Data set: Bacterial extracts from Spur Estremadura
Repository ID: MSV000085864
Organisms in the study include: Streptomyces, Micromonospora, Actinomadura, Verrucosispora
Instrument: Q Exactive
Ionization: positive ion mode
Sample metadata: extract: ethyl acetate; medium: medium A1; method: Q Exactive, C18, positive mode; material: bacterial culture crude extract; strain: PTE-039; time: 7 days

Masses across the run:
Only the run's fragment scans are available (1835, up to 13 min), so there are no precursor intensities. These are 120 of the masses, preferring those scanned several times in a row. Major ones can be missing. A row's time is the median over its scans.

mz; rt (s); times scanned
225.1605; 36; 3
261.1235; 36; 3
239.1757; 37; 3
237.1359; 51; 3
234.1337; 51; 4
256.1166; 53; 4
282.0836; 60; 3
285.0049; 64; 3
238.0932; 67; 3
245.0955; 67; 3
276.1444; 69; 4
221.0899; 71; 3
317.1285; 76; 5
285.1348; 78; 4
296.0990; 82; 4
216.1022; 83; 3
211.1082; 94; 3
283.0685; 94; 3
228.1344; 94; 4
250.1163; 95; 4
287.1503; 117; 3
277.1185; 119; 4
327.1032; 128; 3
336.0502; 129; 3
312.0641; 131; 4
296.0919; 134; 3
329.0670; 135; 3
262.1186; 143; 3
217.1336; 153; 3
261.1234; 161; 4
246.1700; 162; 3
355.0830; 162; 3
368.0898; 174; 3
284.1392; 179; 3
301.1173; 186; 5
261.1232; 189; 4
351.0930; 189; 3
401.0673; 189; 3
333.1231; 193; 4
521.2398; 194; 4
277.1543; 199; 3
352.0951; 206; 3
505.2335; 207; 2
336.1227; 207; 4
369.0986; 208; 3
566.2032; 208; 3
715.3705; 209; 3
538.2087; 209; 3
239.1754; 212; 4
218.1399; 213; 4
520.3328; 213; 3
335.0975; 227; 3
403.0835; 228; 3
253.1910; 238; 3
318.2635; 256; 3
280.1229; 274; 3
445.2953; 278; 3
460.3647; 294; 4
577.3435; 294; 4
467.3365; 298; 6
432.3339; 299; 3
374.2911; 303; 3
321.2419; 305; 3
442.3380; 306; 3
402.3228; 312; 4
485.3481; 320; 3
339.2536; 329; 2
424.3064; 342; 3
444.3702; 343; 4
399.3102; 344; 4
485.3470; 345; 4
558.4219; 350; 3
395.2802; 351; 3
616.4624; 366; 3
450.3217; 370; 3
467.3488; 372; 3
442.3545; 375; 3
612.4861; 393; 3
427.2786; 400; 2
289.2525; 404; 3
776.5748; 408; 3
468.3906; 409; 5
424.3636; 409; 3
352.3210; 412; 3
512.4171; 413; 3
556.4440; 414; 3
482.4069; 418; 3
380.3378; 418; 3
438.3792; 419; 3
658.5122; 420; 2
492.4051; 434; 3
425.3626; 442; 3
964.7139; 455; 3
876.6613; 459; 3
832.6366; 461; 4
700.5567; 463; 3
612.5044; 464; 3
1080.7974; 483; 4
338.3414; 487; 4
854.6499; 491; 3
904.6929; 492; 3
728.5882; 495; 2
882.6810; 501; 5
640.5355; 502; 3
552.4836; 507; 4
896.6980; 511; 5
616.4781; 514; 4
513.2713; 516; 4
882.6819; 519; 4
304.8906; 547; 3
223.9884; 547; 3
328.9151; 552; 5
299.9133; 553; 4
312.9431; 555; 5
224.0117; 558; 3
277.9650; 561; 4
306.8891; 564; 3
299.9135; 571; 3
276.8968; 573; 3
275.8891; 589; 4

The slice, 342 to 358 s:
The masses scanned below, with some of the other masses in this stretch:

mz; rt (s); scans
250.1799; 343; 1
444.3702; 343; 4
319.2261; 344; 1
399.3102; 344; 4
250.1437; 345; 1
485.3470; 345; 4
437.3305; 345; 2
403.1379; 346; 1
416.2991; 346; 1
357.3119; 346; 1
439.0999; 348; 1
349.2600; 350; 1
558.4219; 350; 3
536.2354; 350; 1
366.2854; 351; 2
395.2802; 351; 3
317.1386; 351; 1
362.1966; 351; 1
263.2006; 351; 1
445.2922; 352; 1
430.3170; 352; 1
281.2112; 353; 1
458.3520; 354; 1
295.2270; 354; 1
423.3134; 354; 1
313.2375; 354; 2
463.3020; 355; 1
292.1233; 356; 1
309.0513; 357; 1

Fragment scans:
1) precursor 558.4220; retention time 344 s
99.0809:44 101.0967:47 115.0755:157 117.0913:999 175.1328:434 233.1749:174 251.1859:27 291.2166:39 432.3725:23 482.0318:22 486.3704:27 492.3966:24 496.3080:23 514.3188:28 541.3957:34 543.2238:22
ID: [M+NH4]+ of C27H56O10; best candidate, uncertain: PPG (9), CC(O)COC(C)COC(C)COC(C)COC(C)COC(C)COC(C)COC(C)COC(C)CO.
Chance of each structure for C27H56O10 [M+NH4]+: PPG (9), CC(O)COC(C)COC(C)COC(C)COC(C)COC(C)COC(C)COC(C)COC(C)CO (0.66); not listed (0.34)
Fragment ions: 99.0809 C6H11O+; 101.0967 C6H13O+; 115.0755 C6H11O2+; 117.0913 C6H13O2+; 175.1328 C9H19O3+; 233.1749 C12H25O4+

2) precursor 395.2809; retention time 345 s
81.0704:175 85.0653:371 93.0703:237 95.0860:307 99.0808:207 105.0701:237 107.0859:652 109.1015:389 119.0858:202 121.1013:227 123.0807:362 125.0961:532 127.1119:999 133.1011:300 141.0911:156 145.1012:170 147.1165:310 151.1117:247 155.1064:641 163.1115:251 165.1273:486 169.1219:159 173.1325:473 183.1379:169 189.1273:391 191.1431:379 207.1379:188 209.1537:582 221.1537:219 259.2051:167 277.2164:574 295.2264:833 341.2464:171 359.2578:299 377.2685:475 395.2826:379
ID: The ion is C23H39O5+.
Fragment ions: 81.0704 C6H9+; 85.0653 C5H9O+; 93.0703 C7H9+; 95.0860 C7H11+; 99.0808 C6H11O+; 105.0701 C8H9+; 107.0859 C8H11+; 109.1015 C8H13+; 119.0858 C9H11+; 121.1013 C9H13+; 123.0807 C8H11O+; 125.0961 C8H13O+; 127.1119 C8H15O+; 133.1011 C10H13+; 141.0911 C8H13O2+; 145.1012 C11H13+; 147.1165 C11H15+; 151.1117 C10H15O+; 155.1064 C9H15O2+; 163.1115 C11H15O+; 165.1273 C11H17O+; 169.1219 C10H17O2+; 173.1325 C13H17+; 183.1379 C11H19O2+; 189.1273 C13H17O+; 191.1431 C13H19O+; 207.1379 C13H19O2+; 209.1537 C13H21O2+; 221.1537 C14H21O2+; 259.2051 C18H27O+; 277.2164 C18H29O2+; 295.2264 C18H31O3+; 341.2464 C23H33O2+ (loss of 3 H2O); 359.2578 C23H35O3+ (loss of 2 H2O); 377.2685 C23H37O4+ (loss of H2O); 395.2826 precursor

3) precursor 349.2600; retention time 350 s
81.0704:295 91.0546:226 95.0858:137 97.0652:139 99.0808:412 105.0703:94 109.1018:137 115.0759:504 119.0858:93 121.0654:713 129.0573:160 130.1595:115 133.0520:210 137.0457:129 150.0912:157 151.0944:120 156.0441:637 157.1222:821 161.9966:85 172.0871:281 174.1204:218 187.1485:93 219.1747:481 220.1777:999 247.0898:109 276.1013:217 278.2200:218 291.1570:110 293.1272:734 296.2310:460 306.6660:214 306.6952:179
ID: Small ions: 157.1222 C9H17O2+, 150.0912 C9H12NO+, 137.0457 C5H5N4O+, 130.1595 C8H20N+, 121.0654 C8H9O+, 119.0858 C9H11+, 115.0759 C6H11O2+, 109.1018 C8H13+, 105.0703 C8H9+, 99.0808 C6H11O+, 97.0652 C6H9O+, 95.0858 C7H11+, 91.0546 C7H7+, 81.0704 C6H9+. Possible markers: 91.0546 (benzyl or tropylium).

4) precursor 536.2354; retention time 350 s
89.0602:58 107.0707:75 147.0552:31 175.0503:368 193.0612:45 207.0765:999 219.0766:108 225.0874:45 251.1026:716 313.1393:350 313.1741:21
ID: Small ions: 107.0707 C4H11O3+, 89.0602 C4H9O2+.

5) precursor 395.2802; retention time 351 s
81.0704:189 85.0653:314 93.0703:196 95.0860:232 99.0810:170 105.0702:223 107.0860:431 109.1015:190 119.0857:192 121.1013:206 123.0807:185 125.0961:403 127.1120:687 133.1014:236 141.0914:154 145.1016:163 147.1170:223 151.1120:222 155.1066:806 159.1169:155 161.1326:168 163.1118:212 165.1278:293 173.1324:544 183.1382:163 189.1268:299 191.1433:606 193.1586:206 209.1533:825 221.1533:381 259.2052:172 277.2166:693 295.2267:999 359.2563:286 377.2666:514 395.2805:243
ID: The ion is C23H39O5+. A better scan would help confirm this.
Fragment ions: 81.0704 C6H9+; 85.0653 C5H9O+; 93.0703 C7H9+; 95.0860 C7H11+; 99.0810 C6H11O+; 105.0702 C8H9+; 107.0860 C8H11+; 109.1015 C8H13+; 119.0857 C9H11+; 121.1013 C9H13+; 123.0807 C8H11O+; 125.0961 C8H13O+; 127.1120 C8H15O+; 133.1014 C10H13+; 141.0914 C8H13O2+; 145.1016 C11H13+; 147.1170 C11H15+; 151.1120 C10H15O+; 155.1066 C9H15O2+; 159.1169 C12H15+; 161.1326 C12H17+; 163.1118 C11H15O+; 165.1278 C11H17O+; 173.1324 C13H17+; 183.1382 C11H19O2+; 189.1268 C13H17O+; 191.1433 C13H19O+; 193.1586 C13H21O+; 209.1533 C13H21O2+; 221.1533 C14H21O2+; 259.2052 C18H27O+; 277.2166 C18H29O2+; 295.2267 C18H31O3+; 395.2805 precursor

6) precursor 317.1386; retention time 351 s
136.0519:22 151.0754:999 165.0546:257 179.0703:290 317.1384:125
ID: 1,2-bis(3,4-dimethoxyphenyl)ethanone, C18H20O5, [M+H]+, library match (level 2). SMILES COc1ccc(CC(=O)c2ccc(OC)c(OC)c2)cc1OC No standard was run, so an isomer is possible.
Fragment ions: 151.0754 C9H11O2+ (piece *Cc1ccc(OC)c(OC)c1); 165.0546 C9H9O3+ (piece *C(=O)c1ccc(OC)c(OC)c1); 179.0703 C10H11O3+; 317.1384 precursor

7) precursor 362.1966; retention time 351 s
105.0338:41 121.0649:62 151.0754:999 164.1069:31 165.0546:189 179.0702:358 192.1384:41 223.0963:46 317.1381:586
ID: The ion is C20H28NO5+.
Fragment ions: 105.0338 C7H5O+; 121.0649 C8H9O+; 151.0754 C9H11O2+; 165.0546 C9H9O3+; 179.0702 C10H11O3+; 192.1384 C12H18NO+; 223.0963 C12H15O4+; 317.1381 C18H21O5+ (loss of C2H7N)

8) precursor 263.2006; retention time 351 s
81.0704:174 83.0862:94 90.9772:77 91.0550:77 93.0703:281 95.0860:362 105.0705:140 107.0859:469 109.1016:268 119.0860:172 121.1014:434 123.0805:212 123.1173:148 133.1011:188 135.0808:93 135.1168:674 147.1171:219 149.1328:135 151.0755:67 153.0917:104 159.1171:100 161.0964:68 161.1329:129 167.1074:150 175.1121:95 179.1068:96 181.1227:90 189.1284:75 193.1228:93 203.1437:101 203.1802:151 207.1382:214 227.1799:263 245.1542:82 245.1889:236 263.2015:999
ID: The ion is C17H27O2+.
Fragment ions: 81.0704 C6H9+; 83.0862 C6H11+; 91.0550 C7H7+; 93.0703 C7H9+; 95.0860 C7H11+; 105.0705 C8H9+; 107.0859 C8H11+; 109.1016 C8H13+; 119.0860 C9H11+; 121.1014 C9H13+; 123.0805 C8H11O+; 123.1173 C9H15+; 133.1011 C10H13+; 135.0808 C9H11O+; 135.1168 C10H15+; 147.1171 C11H15+; 149.1328 C11H17+; 151.0755 C9H11O2+; 153.0917 C9H13O2+; 159.1171 C12H15+; 161.0964 C11H13O+; 161.1329 C12H17+; 167.1074 C10H15O2+ (loss of C7H12); 175.1121 C12H15O+ (loss of C5H12O); 179.1068 C11H15O2+ (loss of C6H12); 181.1227 C11H17O2+ (loss of C6H10); 189.1284 C13H17O+ (loss of C4H10O); 193.1228 C12H17O2+ (loss of C5H10); 203.1437 C14H19O+ (loss of C3H8O); 203.1802 C15H23+ (loss of C2H4O2); 207.1382 C13H19O2+ (loss of C4H8); 227.1799 C17H23+ (loss of 2 H2O); 263.2015 precursor

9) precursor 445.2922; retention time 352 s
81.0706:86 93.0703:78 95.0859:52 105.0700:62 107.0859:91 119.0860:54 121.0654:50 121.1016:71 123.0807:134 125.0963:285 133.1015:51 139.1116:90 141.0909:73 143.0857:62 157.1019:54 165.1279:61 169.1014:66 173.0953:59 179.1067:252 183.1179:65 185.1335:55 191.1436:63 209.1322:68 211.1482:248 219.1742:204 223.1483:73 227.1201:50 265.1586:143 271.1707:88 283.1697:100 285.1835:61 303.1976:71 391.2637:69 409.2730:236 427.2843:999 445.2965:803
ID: Small ions: 169.1014 C13H13+, 165.1279 C11H17O+, 157.1019 C12H13+, 143.0857 C11H11+, 141.0909 C8H13O2+, 139.1116 C9H15O+, 133.1015 C10H13+, 125.0963 C8H13O+, 123.0807 C8H11O+, 121.1016 C9H13+, 121.0654 C8H9O+, 119.0860 C9H11+, 107.0859 C8H11+, 105.0700 C8H9+, 95.0859 C7H11+, 93.0703 C7H9+, 81.0706 C6H9+.

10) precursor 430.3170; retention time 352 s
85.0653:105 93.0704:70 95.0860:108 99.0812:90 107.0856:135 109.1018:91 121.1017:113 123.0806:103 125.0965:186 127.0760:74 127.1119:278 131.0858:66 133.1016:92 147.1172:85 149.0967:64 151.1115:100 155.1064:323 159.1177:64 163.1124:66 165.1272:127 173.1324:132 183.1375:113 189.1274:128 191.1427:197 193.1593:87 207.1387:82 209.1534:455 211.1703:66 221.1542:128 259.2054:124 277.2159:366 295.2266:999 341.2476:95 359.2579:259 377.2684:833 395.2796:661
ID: Precursor loses H2O + NH3 to 395.2796. Formula candidates: C23H44NO6+, score 0.76. If C23H44NO6+: assigned product ions: 395.2796 C23H39O5+, 377.2684 C23H37O4+, 359.2579 C23H35O3+, 341.2476 C23H33O2+, 295.2266 C18H31O3+, 221.1542 C14H21O2+, 211.1703 C13H23O2+, 209.1534 C13H21O2+, 207.1387 C13H19O2+, 193.1593 C13H21O+, 191.1427 C13H19O+, 189.1274 C13H17O+, 183.1375 C11H19O2+, 173.1324 C13H17+, 165.1272 C11H17O+, 163.1124 C11H15O+, 159.1177 C12H15+, 155.1064 C9H15O2+, 151.1115 C10H15O+, 149.0967 C10H13O+, 147.1172 C11H15+, 133.1016 C10H13+, 131.0858 C10H11+, 127.1119 C8H15O+, 127.0760 C7H11O2+, 125.0965 C8H13O+, 123.0806 C8H11O+, 121.1017 C9H13+, 109.1018 C8H13+, 107.0856 C8H11+, 99.0812 C6H11O+, 95.0860 C7H11+, 93.0704 C7H9+, 85.0653 C5H9O+.

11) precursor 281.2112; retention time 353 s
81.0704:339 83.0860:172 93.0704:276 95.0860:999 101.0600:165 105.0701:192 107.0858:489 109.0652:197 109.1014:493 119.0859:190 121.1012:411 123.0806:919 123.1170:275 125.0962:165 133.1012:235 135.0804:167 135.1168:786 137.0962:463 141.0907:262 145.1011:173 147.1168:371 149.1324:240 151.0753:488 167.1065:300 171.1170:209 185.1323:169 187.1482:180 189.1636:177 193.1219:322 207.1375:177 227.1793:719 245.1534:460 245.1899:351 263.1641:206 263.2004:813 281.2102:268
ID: The ion is C17H29O3+.
Fragment ions: 81.0704 C6H9+; 83.0860 C6H11+; 93.0704 C7H9+; 95.0860 C7H11+; 101.0600 C5H9O2+; 105.0701 C8H9+; 107.0858 C8H11+; 109.0652 C7H9O+; 109.1014 C8H13+; 119.0859 C9H11+; 121.1012 C9H13+; 123.0806 C8H11O+; 123.1170 C9H15+; 125.0962 C8H13O+; 133.1012 C10H13+; 135.0804 C9H11O+; 135.1168 C10H15+; 137.0962 C9H13O+; 141.0907 C8H13O2+; 145.1011 C11H13+; 147.1168 C11H15+; 149.1324 C11H17+; 151.0753 C9H11O2+; 167.1065 C10H15O2+; 185.1323 C14H17+; 187.1482 C14H19+; 189.1636 C14H21+ (loss of C3H8O3); 193.1219 C12H17O2+ (loss of C5H12O); 207.1375 C13H19O2+ (loss of C4H10O); 227.1793 C17H23+ (loss of 3 H2O); 245.1899 C17H25O+ (loss of 2 H2O); 263.2004 C17H27O2+ (loss of H2O); 281.2102 precursor

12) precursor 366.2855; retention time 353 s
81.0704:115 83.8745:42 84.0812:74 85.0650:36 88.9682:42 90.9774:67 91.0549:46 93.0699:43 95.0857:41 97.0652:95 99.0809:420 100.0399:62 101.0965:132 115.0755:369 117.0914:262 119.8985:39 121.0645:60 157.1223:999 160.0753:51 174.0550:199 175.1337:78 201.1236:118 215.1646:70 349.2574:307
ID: Ion C18H40NO6+, likely [M+NH4]+ of C18H36O6; structure open.
Chance of each structure for C18H36O6 [M+NH4]+: C=CCOCC(C)OCC(C)OCC(C)OCC(C)OCC(C)O (0.17); CC1COC(C)COC(C)COC(C)COC(C)COC(C)CO1 (0.11); 1,5,9,13,17,21-hexaoxacyclotetracosane, C1COCCCOCCCOCCCOCCCOCCCOC1 (0.07); C=CCOC(C)COC(C)COC(C)COC(C)COC(C)CO (0.04); not listed (0.61)
Fragment ions: 81.0704 C6H9+; 91.0549 C7H7+; 93.0699 C7H9+; 95.0857 C7H11+; 97.0652 C6H9O+; 99.0809 C6H11O+; 101.0965 C6H13O+; 115.0755 C6H11O2+; 117.0914 C6H13O2+; 121.0645 C8H9O+; 157.1223 C9H17O2+; 175.1337 C9H19O3+; 349.2574 C18H37O6+ (loss of NH3)

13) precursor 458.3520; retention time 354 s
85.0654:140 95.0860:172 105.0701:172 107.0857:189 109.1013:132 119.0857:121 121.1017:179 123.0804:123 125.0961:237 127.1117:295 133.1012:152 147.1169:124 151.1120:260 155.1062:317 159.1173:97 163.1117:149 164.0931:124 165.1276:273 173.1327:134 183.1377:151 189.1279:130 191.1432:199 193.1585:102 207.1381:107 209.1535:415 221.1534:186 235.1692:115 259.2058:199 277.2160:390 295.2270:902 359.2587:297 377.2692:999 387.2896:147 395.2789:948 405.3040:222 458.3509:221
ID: Small ions: 173.1327 C13H17+, 165.1276 C11H17O+, 164.0931 C7H10N5+, 163.1117 C11H15O+, 159.1173 C12H15+, 151.1120 C10H15O+, 147.1169 C11H15+, 133.1012 C10H13+, 127.1117 C8H15O+, 125.0961 C8H13O+, 123.0804 C8H11O+, 121.1017 C9H13+, 119.0857 C9H11+, 109.1013 C8H13+, 107.0857 C8H11+, 105.0701 C8H9+, 95.0860 C7H11+, 85.0654 C5H9O+.

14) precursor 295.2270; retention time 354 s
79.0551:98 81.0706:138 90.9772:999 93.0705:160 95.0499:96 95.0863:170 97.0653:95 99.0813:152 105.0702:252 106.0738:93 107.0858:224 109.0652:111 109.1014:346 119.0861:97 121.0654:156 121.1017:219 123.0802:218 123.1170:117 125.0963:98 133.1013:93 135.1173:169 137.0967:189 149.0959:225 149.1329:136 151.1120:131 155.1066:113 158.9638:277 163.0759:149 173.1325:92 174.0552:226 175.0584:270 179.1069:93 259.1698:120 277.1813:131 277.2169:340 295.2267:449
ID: The ion is C18H31O3+.
Fragment ions: 79.0551 C6H7+; 81.0706 C6H9+; 93.0705 C7H9+; 95.0499 C6H7O+; 95.0863 C7H11+; 97.0653 C6H9O+; 99.0813 C6H11O+; 105.0702 C8H9+; 107.0858 C8H11+; 109.0652 C7H9O+; 109.1014 C8H13+; 119.0861 C9H11+; 121.0654 C8H9O+; 121.1017 C9H13+; 123.0802 C8H11O+; 123.1170 C9H15+; 125.0963 C8H13O+; 133.1013 C10H13+; 135.1173 C10H15+; 137.0967 C9H13O+; 149.0959 C10H13O+; 149.1329 C11H17+; 151.1120 C10H15O+; 155.1066 C9H15O2+; 179.1069 C11H15O2+; 277.2169 C18H29O2+ (loss of H2O); 295.2267 precursor

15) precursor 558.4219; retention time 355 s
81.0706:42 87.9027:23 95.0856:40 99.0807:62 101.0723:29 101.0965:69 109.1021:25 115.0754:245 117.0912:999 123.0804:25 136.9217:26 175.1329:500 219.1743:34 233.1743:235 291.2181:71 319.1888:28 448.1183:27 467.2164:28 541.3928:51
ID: [M+NH4]+ of C27H56O10; best candidate, uncertain: PPG (9), CC(O)COC(C)COC(C)COC(C)COC(C)COC(C)COC(C)COC(C)COC(C)CO. Class: Organooxygen compounds.
Chance of each structure for C27H56O10 [M+NH4]+: PPG (9), CC(O)COC(C)COC(C)COC(C)COC(C)COC(C)COC(C)COC(C)COC(C)CO (0.66); not listed (0.34)
Fragment ions: 81.0706 C6H9+; 99.0807 C6H11O+; 101.0965 C6H13O+; 115.0754 C6H11O2+; 117.0912 C6H13O2+; 175.1329 C9H19O3+; 233.1743 C12H25O4+; 541.3928 C27H57O10+ (loss of NH3)

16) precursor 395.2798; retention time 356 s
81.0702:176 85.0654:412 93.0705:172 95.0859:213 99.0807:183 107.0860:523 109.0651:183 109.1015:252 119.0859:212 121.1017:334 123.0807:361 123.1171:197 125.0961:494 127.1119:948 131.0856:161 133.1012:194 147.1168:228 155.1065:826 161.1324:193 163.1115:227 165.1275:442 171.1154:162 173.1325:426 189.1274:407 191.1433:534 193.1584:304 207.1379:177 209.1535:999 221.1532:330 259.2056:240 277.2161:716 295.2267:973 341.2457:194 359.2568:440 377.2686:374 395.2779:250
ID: The ion is C23H39O5+. A better scan would help confirm this.
Fragment ions: 81.0702 C6H9+; 85.0654 C5H9O+; 93.0705 C7H9+; 95.0859 C7H11+; 99.0807 C6H11O+; 107.0860 C8H11+; 109.0651 C7H9O+; 109.1015 C8H13+; 119.0859 C9H11+; 121.1017 C9H13+; 123.0807 C8H11O+; 123.1171 C9H15+; 125.0961 C8H13O+; 127.1119 C8H15O+; 131.0856 C10H11+; 133.1012 C10H13+; 147.1168 C11H15+; 155.1065 C9H15O2+; 161.1324 C12H17+; 163.1115 C11H15O+; 165.1275 C11H17O+; 173.1325 C13H17+; 189.1274 C13H17O+; 191.1433 C13H19O+; 193.1584 C13H21O+; 207.1379 C13H19O2+; 209.1535 C13H21O2+; 221.1532 C14H21O2+; 259.2056 C18H27O+; 277.2161 C18H29O2+; 295.2267 C18H31O3+; 359.2568 C23H35O3+ (loss of 2 H2O); 377.2686 C23H37O4+ (loss of H2O); 395.2779 precursor

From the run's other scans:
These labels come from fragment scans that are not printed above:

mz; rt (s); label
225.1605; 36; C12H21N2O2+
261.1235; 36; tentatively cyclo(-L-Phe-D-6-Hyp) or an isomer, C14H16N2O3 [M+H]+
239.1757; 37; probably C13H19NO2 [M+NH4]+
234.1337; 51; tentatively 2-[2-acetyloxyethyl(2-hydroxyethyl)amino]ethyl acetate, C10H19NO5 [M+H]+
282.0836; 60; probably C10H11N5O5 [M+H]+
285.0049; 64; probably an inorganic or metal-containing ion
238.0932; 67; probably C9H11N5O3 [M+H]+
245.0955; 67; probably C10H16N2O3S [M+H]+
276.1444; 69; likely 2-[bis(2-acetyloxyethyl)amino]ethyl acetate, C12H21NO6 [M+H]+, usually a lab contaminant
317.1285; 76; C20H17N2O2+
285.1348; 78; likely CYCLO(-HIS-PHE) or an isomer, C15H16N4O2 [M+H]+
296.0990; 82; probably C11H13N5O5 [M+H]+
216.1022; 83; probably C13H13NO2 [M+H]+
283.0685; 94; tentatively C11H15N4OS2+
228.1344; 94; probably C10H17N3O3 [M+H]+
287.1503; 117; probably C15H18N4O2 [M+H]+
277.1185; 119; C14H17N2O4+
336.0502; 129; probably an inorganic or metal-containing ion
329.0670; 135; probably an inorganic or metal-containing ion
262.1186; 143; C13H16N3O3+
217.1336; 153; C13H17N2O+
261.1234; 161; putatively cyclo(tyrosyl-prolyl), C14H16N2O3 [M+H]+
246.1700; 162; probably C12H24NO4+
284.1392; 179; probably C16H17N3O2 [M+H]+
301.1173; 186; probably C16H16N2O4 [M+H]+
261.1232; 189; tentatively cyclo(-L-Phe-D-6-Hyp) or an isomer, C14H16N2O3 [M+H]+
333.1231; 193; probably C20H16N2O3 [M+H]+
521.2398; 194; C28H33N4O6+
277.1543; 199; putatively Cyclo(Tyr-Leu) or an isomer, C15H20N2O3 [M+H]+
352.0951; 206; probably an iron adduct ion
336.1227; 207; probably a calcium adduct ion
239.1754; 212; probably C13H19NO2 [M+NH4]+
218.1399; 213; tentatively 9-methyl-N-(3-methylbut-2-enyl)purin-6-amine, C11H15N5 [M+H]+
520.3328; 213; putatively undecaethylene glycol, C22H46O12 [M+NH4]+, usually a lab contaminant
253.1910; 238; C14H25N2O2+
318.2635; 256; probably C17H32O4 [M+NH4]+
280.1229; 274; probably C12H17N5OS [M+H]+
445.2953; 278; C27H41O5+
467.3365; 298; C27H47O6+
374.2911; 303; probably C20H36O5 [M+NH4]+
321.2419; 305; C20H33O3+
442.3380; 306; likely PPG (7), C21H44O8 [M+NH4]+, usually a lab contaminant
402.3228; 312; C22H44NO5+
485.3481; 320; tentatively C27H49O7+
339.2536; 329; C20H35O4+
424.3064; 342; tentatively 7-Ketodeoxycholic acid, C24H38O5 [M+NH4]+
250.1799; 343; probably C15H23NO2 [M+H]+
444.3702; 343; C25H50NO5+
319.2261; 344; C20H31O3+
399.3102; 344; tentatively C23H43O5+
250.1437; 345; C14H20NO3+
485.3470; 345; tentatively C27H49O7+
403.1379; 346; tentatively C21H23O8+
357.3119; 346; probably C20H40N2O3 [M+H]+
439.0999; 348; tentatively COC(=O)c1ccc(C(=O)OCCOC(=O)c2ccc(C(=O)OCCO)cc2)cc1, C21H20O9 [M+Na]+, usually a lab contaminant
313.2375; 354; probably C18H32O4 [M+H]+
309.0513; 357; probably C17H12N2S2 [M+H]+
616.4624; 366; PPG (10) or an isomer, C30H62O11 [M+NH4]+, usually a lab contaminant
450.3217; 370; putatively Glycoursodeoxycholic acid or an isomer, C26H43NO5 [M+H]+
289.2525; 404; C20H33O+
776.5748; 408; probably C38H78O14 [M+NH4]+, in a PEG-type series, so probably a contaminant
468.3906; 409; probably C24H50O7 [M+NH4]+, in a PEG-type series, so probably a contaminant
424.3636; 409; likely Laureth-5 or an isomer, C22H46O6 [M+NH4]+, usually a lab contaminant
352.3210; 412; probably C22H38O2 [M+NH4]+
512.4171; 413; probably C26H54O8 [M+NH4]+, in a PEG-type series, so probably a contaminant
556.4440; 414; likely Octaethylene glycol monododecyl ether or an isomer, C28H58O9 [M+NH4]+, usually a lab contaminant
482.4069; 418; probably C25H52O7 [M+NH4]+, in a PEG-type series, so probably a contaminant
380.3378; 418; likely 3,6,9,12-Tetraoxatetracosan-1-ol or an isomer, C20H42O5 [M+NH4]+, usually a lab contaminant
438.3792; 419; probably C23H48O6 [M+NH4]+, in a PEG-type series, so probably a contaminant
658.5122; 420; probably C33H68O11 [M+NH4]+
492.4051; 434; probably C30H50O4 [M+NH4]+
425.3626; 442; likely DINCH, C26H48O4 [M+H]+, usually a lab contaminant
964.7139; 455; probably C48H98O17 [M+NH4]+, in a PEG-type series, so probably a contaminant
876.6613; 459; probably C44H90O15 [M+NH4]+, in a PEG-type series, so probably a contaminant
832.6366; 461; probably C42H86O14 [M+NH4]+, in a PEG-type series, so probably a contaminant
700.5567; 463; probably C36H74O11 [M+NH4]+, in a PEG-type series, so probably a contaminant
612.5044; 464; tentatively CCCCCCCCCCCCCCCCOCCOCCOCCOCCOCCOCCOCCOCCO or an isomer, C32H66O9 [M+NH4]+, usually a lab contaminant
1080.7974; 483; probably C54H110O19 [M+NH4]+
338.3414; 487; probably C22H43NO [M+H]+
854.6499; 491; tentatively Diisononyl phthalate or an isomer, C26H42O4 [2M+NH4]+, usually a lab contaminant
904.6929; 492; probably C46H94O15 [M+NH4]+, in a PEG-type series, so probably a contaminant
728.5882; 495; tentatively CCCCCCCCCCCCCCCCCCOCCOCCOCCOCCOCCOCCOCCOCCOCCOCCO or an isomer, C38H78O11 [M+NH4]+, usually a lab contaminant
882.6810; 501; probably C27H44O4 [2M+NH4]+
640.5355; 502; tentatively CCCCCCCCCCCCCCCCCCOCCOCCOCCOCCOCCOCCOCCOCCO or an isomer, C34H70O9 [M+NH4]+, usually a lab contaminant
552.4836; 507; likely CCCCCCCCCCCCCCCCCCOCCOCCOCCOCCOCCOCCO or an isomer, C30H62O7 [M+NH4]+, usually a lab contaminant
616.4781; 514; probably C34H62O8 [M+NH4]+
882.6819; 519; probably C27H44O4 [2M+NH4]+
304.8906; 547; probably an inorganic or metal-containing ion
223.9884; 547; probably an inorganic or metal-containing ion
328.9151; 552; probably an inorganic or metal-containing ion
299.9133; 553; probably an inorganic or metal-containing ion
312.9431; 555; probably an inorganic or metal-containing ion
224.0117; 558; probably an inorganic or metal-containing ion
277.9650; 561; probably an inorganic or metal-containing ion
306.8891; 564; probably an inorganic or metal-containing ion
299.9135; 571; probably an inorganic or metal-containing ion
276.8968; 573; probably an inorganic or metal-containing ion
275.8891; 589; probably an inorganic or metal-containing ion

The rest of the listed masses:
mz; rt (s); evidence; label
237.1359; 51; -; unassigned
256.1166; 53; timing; probably [M+Na]+ of the molecule that gives 234.1337 (C10H19NO5)
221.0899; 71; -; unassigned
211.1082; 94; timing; probably [M+H-NH3]+ of the molecule that gives 228.1344 (C10H17N3O3)
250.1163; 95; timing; probably [M+Na]+ of the molecule that gives 228.1344 (C10H17N3O3)
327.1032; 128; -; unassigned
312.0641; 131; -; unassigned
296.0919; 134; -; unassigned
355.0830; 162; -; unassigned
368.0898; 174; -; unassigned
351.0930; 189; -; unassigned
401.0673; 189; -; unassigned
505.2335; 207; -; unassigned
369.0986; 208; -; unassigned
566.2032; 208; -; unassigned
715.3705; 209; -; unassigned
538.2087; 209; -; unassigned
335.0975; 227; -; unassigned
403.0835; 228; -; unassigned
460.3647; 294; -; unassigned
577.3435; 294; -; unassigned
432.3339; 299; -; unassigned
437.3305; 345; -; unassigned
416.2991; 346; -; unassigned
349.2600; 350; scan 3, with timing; probably [M+H]+ of the molecule that gives 366.2854 (C18H36O6)
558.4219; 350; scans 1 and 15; tentatively PPG (9), C27H56O10 [M+NH4]+, usually a lab contaminant
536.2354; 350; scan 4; unassigned
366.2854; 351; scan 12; probably C18H36O6 [M+NH4]+
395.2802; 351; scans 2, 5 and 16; C23H39O5+
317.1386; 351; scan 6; putatively 1,2-bis(3,4-dimethoxyphenyl)ethanone, C18H20O5 [M+H]+
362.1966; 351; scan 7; C20H28NO5+
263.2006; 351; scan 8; C17H27O2+
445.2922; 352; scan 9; unassigned
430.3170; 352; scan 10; unassigned
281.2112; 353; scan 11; C17H29O3+
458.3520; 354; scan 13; unassigned
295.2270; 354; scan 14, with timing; probably [M+H-H2O]+ of the molecule that gives 313.2375 (C18H32O4)
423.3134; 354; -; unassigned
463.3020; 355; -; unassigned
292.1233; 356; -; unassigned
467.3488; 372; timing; probably [M+NH4]+ of the molecule that gives 450.3217 (putatively Glycoursodeoxycholic acid or an isomer)
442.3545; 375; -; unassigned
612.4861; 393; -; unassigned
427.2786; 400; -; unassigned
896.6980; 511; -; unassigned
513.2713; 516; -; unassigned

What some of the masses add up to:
- At 51 s, 2 masses probably come from one molecule, tentatively 2-[2-acetyloxyethyl(2-hydroxyethyl)amino]ethyl acetate (C10H19NO5): 234.1337 [M+H]+ and 256.1166 [M+Na]+.
- At 94 s, 3 masses probably come from one molecule, C10H17N3O3: 228.1344 [M+H]+, 250.1163 [M+Na]+ and 211.1082 [M+H-NH3]+.
- At 351 s, 2 masses probably come from one molecule, C18H36O6: 366.2854 [M+NH4]+ and 349.2600 [M+H]+.
- At 354 s, 2 masses probably come from one molecule, C18H32O4: 313.2375 [M+H]+ and 295.2270 [M+H-H2O]+.
- At 370 s, 2 masses probably come from one molecule, putatively Glycoursodeoxycholic acid or an isomer (C26H43NO5): 450.3217 [M+H]+ and 467.3488 [M+NH4]+.